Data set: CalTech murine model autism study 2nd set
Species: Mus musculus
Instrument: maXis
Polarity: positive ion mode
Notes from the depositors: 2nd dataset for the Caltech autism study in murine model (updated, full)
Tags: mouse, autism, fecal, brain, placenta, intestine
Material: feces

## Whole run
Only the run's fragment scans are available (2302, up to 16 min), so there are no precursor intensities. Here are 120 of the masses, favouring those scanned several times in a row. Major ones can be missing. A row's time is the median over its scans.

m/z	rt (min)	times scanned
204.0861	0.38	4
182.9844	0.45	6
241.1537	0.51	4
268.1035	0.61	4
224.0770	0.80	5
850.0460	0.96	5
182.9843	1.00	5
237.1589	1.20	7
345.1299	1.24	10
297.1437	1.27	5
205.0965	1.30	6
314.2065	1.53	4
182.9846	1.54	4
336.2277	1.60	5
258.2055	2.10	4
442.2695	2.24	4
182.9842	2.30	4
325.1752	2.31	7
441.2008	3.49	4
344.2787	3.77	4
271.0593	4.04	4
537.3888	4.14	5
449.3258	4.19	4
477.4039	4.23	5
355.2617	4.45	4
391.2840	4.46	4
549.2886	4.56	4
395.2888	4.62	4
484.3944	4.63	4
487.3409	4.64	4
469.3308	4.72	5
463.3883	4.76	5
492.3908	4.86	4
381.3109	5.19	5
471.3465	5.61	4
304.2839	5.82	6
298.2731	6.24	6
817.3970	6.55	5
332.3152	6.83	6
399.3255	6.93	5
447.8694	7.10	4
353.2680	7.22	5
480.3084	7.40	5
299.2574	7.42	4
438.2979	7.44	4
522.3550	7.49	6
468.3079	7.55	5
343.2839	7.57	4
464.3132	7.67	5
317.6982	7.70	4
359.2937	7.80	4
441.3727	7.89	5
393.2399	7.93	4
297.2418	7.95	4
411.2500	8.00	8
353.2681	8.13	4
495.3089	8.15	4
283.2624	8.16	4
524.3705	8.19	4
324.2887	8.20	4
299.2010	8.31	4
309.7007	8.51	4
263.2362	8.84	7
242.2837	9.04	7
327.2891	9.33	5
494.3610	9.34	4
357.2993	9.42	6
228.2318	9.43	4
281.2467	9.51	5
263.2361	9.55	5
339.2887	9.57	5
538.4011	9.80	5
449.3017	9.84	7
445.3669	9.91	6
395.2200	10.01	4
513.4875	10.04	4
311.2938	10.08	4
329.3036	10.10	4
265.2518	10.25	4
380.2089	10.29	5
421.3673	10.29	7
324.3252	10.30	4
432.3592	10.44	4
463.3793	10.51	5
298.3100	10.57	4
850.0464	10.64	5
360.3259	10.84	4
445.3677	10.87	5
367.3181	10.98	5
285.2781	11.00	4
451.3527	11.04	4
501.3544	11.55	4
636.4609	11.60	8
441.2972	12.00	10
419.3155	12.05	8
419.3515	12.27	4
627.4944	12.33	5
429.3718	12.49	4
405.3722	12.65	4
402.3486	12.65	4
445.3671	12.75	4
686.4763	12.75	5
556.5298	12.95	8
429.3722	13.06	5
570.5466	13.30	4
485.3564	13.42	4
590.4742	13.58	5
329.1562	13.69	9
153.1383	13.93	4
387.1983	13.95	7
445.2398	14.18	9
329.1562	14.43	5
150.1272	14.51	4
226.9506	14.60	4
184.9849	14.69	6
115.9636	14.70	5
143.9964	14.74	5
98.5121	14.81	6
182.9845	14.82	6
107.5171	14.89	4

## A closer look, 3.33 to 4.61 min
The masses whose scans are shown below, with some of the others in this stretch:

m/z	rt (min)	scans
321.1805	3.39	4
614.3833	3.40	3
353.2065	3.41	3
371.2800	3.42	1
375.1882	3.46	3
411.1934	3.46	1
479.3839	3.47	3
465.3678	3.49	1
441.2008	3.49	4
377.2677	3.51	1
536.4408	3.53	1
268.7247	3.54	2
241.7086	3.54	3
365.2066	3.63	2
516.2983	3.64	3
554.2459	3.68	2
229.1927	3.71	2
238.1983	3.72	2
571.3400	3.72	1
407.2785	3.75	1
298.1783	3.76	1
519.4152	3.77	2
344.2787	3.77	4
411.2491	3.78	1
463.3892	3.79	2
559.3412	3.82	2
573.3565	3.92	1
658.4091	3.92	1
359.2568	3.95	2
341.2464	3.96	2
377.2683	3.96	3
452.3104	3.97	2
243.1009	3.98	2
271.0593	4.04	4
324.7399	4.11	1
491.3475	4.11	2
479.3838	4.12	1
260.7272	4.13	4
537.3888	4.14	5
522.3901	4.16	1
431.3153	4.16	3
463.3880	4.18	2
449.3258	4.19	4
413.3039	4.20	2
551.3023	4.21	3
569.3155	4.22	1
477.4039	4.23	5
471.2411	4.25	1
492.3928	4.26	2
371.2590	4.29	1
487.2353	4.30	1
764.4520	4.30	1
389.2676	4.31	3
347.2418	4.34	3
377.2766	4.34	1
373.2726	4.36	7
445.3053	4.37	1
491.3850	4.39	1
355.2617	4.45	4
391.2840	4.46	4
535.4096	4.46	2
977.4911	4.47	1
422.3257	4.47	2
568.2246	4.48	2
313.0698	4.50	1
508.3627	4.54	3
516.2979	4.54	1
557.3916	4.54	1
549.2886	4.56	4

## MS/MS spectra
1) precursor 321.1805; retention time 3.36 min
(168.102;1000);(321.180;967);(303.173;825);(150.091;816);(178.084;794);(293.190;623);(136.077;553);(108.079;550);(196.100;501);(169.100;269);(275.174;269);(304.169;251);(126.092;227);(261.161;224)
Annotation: Ion C17H25N2O4+, likely [M+H]+ of C17H24N2O4; structure open. Estimated probability 0.88.
Peak formulas, by exact mass:
  321.180: C17H25N2O4+ (precursor)
  275.174: C16H23N2O2+ loss of CH2O2
  261.161: C15H21N2O2+ loss of C2H4O2
  178.084: C10H12NO2+
  169.100: C13H13+
  168.102: C9H14NO2+
  150.091: C9H12NO+
  126.092: C7H12NO+
  108.079: C7H10N+

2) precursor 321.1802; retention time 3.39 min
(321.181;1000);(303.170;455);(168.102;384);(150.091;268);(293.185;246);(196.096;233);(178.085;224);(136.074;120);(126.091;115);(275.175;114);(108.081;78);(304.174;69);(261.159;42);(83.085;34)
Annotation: Ion C17H25N2O4+, likely [M+H]+ of C17H24N2O4; structure open. Estimated probability 0.90.
Peak formulas, by exact mass:
  321.181: C17H25N2O4+ (precursor)
  303.170: C17H23N2O3+ loss of H2O
  293.185: C16H25N2O3+ loss of CO
  275.175: C16H23N2O2+ loss of CH2O2
  261.159: C15H21N2O2+ loss of C2H4O2
  196.096: C10H14NO3+
  178.085: C10H12NO2+
  168.102: C9H14NO2+
  150.091: C9H12NO+
  136.074: C8H10NO+
  126.091: C7H12NO+
  108.081: C7H10N+
  83.085: C6H11+

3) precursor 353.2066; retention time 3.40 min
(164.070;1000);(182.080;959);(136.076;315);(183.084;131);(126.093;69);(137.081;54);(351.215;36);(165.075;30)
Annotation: Ion formula probably C18H29N2O5+. Estimated probability 0.71.
Peak formulas, by exact mass:
  182.080: C9H12NO3+
  164.070: C9H10NO2+
  136.076: C8H10NO+

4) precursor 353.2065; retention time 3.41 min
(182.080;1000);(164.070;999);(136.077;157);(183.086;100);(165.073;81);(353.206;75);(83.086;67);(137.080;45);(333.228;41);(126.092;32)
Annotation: Ion formula probably C18H29N2O5+. Estimated probability 0.71.
Peak formulas, by exact mass:
  353.206: C18H29N2O5+ (precursor)
  182.080: C9H12NO3+
  164.070: C9H10NO2+
  83.086: C6H11+

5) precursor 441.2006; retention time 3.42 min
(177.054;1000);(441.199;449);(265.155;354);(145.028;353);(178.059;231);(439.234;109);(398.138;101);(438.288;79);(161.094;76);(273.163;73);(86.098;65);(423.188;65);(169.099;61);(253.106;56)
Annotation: Likely Diferuloyl putrescine, COc1cc(C=CC(=O)NCCCCNC(=O)C=Cc2ccc(O)c(OC)c2)ccc1O or a close isomer (C24H28N2O6, [M+H]+). Estimated probability 0.75.
Ranked candidates for C24H28N2O6 [M+H]+:
  Diferuloyl putrescine, COc1cc(C=CC(=O)NCCCCNC(=O)C=Cc2ccc(O)c(OC)c2)ccc1O (0.42)
  COc1ccc(C=CC(=O)NCCCCNC(=O)C=Cc2ccc(OC)c(O)c2)cc1O (0.10)
  none of these (0.48)
Peak formulas, by exact mass:
  441.199: C24H29N2O6+ (precursor)
  423.188: C24H27N2O5+ loss of H2O
  273.163: C21H21+
  265.155: C14H21N2O3+
  253.106: C13H17O5+
  177.054: C10H9O3+
  145.028: C9H5O2+

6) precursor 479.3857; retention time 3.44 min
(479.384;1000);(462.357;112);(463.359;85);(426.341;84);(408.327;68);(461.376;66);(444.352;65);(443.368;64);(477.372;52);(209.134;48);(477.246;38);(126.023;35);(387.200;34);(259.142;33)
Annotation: Ion formula probably C28H51N2O4+.

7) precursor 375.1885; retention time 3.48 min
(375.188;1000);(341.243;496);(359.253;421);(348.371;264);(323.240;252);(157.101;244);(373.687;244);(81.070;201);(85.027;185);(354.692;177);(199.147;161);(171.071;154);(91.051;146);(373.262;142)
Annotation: Ion formula probably C18H28N2NaO5+. This ion alone may not settle the call. Some main peaks are unassigned, so the spectrum may be mixed.

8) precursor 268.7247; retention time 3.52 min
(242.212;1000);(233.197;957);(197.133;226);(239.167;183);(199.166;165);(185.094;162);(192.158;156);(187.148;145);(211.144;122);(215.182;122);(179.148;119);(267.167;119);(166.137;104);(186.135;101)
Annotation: Formula: undetermined. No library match.

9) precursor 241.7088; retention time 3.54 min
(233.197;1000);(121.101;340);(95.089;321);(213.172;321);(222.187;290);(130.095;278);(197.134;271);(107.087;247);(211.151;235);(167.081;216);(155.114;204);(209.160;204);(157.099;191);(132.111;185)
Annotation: Formula: undetermined. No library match.

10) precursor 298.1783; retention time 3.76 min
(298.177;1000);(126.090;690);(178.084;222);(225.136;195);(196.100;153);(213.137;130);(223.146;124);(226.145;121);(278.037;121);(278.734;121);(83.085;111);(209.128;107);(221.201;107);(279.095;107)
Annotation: Mass differences fit C2H5NO2 to 223.146. Small ions: 83.085 C6H11+. Formula: undetermined. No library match.

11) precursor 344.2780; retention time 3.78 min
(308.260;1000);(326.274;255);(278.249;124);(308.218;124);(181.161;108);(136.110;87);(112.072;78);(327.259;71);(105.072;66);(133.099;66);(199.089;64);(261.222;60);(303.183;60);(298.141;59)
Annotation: Ion formula probably C19H38NO4+.

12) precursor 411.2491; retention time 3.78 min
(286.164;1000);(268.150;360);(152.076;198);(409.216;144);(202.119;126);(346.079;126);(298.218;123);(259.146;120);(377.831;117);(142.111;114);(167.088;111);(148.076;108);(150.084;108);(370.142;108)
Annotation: Ion formula probably C24H36NaO4+. This ion alone may not settle the call. Some main peaks are unassigned, so the spectrum may be mixed.

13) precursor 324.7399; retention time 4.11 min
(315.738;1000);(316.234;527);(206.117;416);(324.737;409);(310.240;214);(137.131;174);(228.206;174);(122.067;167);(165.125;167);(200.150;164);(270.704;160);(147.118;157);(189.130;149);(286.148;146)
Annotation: Formula: undetermined. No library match.

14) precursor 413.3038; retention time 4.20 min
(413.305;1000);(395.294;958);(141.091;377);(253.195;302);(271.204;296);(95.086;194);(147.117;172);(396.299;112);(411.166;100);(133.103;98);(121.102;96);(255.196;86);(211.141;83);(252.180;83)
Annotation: Ion formula C27H41O3+; adduct and structure open. Estimated probability 0.93.
Peak formulas, by exact mass:
  413.305: C27H41O3+ (precursor)
  395.294: C27H39O2+ loss of H2O
  271.204: C19H27O+
  255.196: C15H27O3+
  253.195: C19H25+
  147.117: C11H15+
  141.091: C8H13O2+
  121.102: C9H13+
  95.086: C7H11+

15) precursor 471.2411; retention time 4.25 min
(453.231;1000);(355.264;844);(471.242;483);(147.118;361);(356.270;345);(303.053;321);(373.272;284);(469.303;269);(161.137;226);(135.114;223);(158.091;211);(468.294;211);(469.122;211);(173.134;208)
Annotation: Ion formula probably C24H39O7S+.

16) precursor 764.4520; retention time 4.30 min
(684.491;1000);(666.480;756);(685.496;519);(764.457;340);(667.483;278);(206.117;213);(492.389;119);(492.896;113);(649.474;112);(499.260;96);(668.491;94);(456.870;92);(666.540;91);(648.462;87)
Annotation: Mass differences fit SO3 to 684.491. Formula: undetermined. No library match.

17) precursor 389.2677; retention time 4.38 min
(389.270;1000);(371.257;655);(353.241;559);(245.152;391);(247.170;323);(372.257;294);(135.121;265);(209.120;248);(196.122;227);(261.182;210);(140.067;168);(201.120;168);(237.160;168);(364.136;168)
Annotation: Ion formula probably C24H37O4+.

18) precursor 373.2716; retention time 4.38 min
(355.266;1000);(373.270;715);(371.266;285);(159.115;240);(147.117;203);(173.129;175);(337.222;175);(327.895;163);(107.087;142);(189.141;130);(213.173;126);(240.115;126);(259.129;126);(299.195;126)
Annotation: Ion formula C24H37O3+; adduct and structure open. This scan alone may not settle the call.

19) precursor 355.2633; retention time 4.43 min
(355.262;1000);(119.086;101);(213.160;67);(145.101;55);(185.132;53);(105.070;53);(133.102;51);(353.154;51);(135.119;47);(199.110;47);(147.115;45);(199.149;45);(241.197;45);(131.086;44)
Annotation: Ion formula probably C24H35O2+.

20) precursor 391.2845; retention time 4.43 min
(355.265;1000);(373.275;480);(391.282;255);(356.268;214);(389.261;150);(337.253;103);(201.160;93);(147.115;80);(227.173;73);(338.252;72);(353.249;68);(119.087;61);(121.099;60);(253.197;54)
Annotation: Ion formula C24H39O4+; adduct and structure open. This scan alone may not settle the call.

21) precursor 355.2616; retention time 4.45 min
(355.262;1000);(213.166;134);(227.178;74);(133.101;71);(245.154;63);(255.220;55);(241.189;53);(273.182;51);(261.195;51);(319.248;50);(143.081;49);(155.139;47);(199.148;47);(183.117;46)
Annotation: Ion formula C24H35O2+; adduct and structure open. This scan alone may not settle the call.

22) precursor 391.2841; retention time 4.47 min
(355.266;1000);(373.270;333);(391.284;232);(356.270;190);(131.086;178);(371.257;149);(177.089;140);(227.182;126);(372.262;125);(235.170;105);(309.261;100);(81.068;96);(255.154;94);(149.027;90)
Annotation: Ion formula C24H39O4+; adduct and structure open.

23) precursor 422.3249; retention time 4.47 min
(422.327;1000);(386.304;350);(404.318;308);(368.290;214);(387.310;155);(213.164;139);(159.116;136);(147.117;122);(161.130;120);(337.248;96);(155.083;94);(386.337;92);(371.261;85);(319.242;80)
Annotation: Ion formula probably C25H44NO4+.

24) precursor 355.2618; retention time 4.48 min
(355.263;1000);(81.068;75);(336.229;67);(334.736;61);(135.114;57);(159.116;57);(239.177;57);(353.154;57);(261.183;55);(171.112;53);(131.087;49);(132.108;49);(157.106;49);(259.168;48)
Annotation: Ion formula probably C24H35O2+. This scan alone may not settle the call.

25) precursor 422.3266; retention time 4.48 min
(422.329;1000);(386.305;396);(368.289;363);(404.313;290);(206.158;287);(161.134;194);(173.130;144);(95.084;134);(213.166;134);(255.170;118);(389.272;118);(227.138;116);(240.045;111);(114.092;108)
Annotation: Mass differences fit H2O to 404.313, 2 H2O to 386.305. Small ions: 114.092 C6H12NO+. Formula: undetermined. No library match.

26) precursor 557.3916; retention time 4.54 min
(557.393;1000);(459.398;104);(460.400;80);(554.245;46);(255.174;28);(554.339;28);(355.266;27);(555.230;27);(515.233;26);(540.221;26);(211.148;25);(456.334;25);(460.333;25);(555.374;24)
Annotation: Ion formula C31H54N2NaO5+; adduct and structure open. This ion alone may not settle the call.

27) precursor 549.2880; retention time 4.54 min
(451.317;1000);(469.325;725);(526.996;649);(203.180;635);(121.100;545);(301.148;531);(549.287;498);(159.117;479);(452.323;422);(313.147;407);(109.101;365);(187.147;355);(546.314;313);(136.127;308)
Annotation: Small ions: 159.117 C12H15+, 121.100 C9H13+, 109.101 C8H13+. Formula: undetermined. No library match.

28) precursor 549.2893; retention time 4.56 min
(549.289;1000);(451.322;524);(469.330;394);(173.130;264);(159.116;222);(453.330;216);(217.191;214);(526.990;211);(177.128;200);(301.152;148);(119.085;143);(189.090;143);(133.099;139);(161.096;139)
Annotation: Mass differences fit SO3 to 469.330. Small ions: 159.116 C12H15+, 119.085 C9H11+. Formula: undetermined. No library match.

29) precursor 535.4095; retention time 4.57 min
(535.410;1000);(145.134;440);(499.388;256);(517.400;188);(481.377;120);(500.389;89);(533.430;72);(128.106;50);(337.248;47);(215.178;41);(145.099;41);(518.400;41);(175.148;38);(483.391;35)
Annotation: Ion C31H55N2O5+, likely [M+H]+ of C31H54N2O5; structure open. Estimated probability 0.92. Class: Steroids and steroid derivatives.
Ranked candidates for C31H54N2O5 [M+H]+:
  CC(=O)NCCCCCNC(=O)CCC(C)C1CCC2C3C(O)C(O)C4CC(O)CCC4(C)C3CCC12C (in silico) (0.16)
  none of these (0.84)
Peak formulas, by exact mass:
  535.410: C31H55N2O5+ (precursor)
  517.400: C31H53N2O4+ loss of H2O
  499.388: C31H51N2O3+ loss of 2 H2O
  481.377: C31H49N2O2+ loss of 3 H2O
  337.248: C19H33N2O3+
  215.178: C16H23+
  175.148: C13H19+
  145.134: C7H17N2O+
  145.099: C11H13+
  128.106: C7H14NO+

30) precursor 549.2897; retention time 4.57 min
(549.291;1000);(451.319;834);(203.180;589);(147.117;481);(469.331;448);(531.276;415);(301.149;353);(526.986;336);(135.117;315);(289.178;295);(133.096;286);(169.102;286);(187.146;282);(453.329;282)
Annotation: Mass differences fit H2O to 531.276, SO3 to 469.331. Small ions: 147.117 C11H15+, 135.117 C10H15+. Formula: undetermined. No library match.

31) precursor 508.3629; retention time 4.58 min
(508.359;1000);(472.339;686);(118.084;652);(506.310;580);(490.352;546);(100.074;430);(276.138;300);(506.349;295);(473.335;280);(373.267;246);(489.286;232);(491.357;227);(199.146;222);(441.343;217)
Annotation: Ion formula probably C29H50NO6+.

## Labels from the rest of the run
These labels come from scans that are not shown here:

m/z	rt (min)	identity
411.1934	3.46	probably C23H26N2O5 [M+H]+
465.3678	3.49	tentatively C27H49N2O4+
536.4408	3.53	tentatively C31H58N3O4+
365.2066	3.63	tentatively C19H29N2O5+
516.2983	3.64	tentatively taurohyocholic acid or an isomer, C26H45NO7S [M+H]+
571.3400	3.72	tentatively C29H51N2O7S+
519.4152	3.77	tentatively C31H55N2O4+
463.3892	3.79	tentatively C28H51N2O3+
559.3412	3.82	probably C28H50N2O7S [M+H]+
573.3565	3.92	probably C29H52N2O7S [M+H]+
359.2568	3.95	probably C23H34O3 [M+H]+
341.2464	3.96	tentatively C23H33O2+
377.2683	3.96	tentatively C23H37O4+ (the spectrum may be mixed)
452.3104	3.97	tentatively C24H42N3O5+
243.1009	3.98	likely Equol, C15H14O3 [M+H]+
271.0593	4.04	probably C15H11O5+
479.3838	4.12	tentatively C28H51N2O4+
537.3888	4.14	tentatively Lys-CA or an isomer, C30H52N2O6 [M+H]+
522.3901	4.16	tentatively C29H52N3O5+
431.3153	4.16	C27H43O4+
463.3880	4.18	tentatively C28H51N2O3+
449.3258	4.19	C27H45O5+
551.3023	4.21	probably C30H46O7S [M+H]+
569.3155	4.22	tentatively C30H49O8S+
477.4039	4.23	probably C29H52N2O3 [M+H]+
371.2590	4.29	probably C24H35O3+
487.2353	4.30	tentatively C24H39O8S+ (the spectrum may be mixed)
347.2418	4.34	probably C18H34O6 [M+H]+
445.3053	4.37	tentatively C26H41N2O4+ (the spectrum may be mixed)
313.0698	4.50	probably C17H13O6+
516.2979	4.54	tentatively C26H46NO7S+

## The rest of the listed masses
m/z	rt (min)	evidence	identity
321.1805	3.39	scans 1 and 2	probably C17H24N2O4 [M+H]+
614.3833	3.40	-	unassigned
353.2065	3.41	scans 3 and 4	tentatively C18H29N2O5+
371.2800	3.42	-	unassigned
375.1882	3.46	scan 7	tentatively C18H28N2NaO5+ (the spectrum may be mixed)
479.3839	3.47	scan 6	tentatively C28H51N2O4+
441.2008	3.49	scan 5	likely Diferuloyl putrescine or an isomer, C24H28N2O6 [M+H]+
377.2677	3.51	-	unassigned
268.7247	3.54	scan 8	unassigned
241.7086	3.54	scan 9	unassigned
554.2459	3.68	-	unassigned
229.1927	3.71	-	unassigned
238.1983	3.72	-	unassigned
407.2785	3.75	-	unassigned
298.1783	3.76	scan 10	unassigned
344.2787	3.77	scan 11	tentatively C19H38NO4+
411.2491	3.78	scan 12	tentatively C24H36NaO4+ (the spectrum may be mixed)
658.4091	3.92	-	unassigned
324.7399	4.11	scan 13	unassigned
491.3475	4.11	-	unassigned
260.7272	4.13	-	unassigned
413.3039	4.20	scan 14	C27H41O3+
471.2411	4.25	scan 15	tentatively C24H39O7S+
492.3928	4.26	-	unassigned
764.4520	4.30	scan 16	unassigned
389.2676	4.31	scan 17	tentatively C24H37O4+
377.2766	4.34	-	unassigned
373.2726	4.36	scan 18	probably C24H37O3+
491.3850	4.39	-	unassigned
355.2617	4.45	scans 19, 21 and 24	tentatively C24H35O2+
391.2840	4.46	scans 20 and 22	probably C24H39O4+
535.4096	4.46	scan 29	probably C31H54N2O5 [M+H]+
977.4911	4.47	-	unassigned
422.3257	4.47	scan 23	tentatively C25H44NO4+
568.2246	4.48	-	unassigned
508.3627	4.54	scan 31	tentatively C29H50NO6+
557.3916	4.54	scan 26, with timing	probably [M+Na]+ of the molecule that gives 535.4096 (C31H54N2O5)
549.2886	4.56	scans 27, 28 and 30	unassigned

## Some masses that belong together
- At 4.46 min, 2 masses probably come from one molecule, C31H54N2O5: 535.4096 [M+H]+ and 557.3916 [M+Na]+.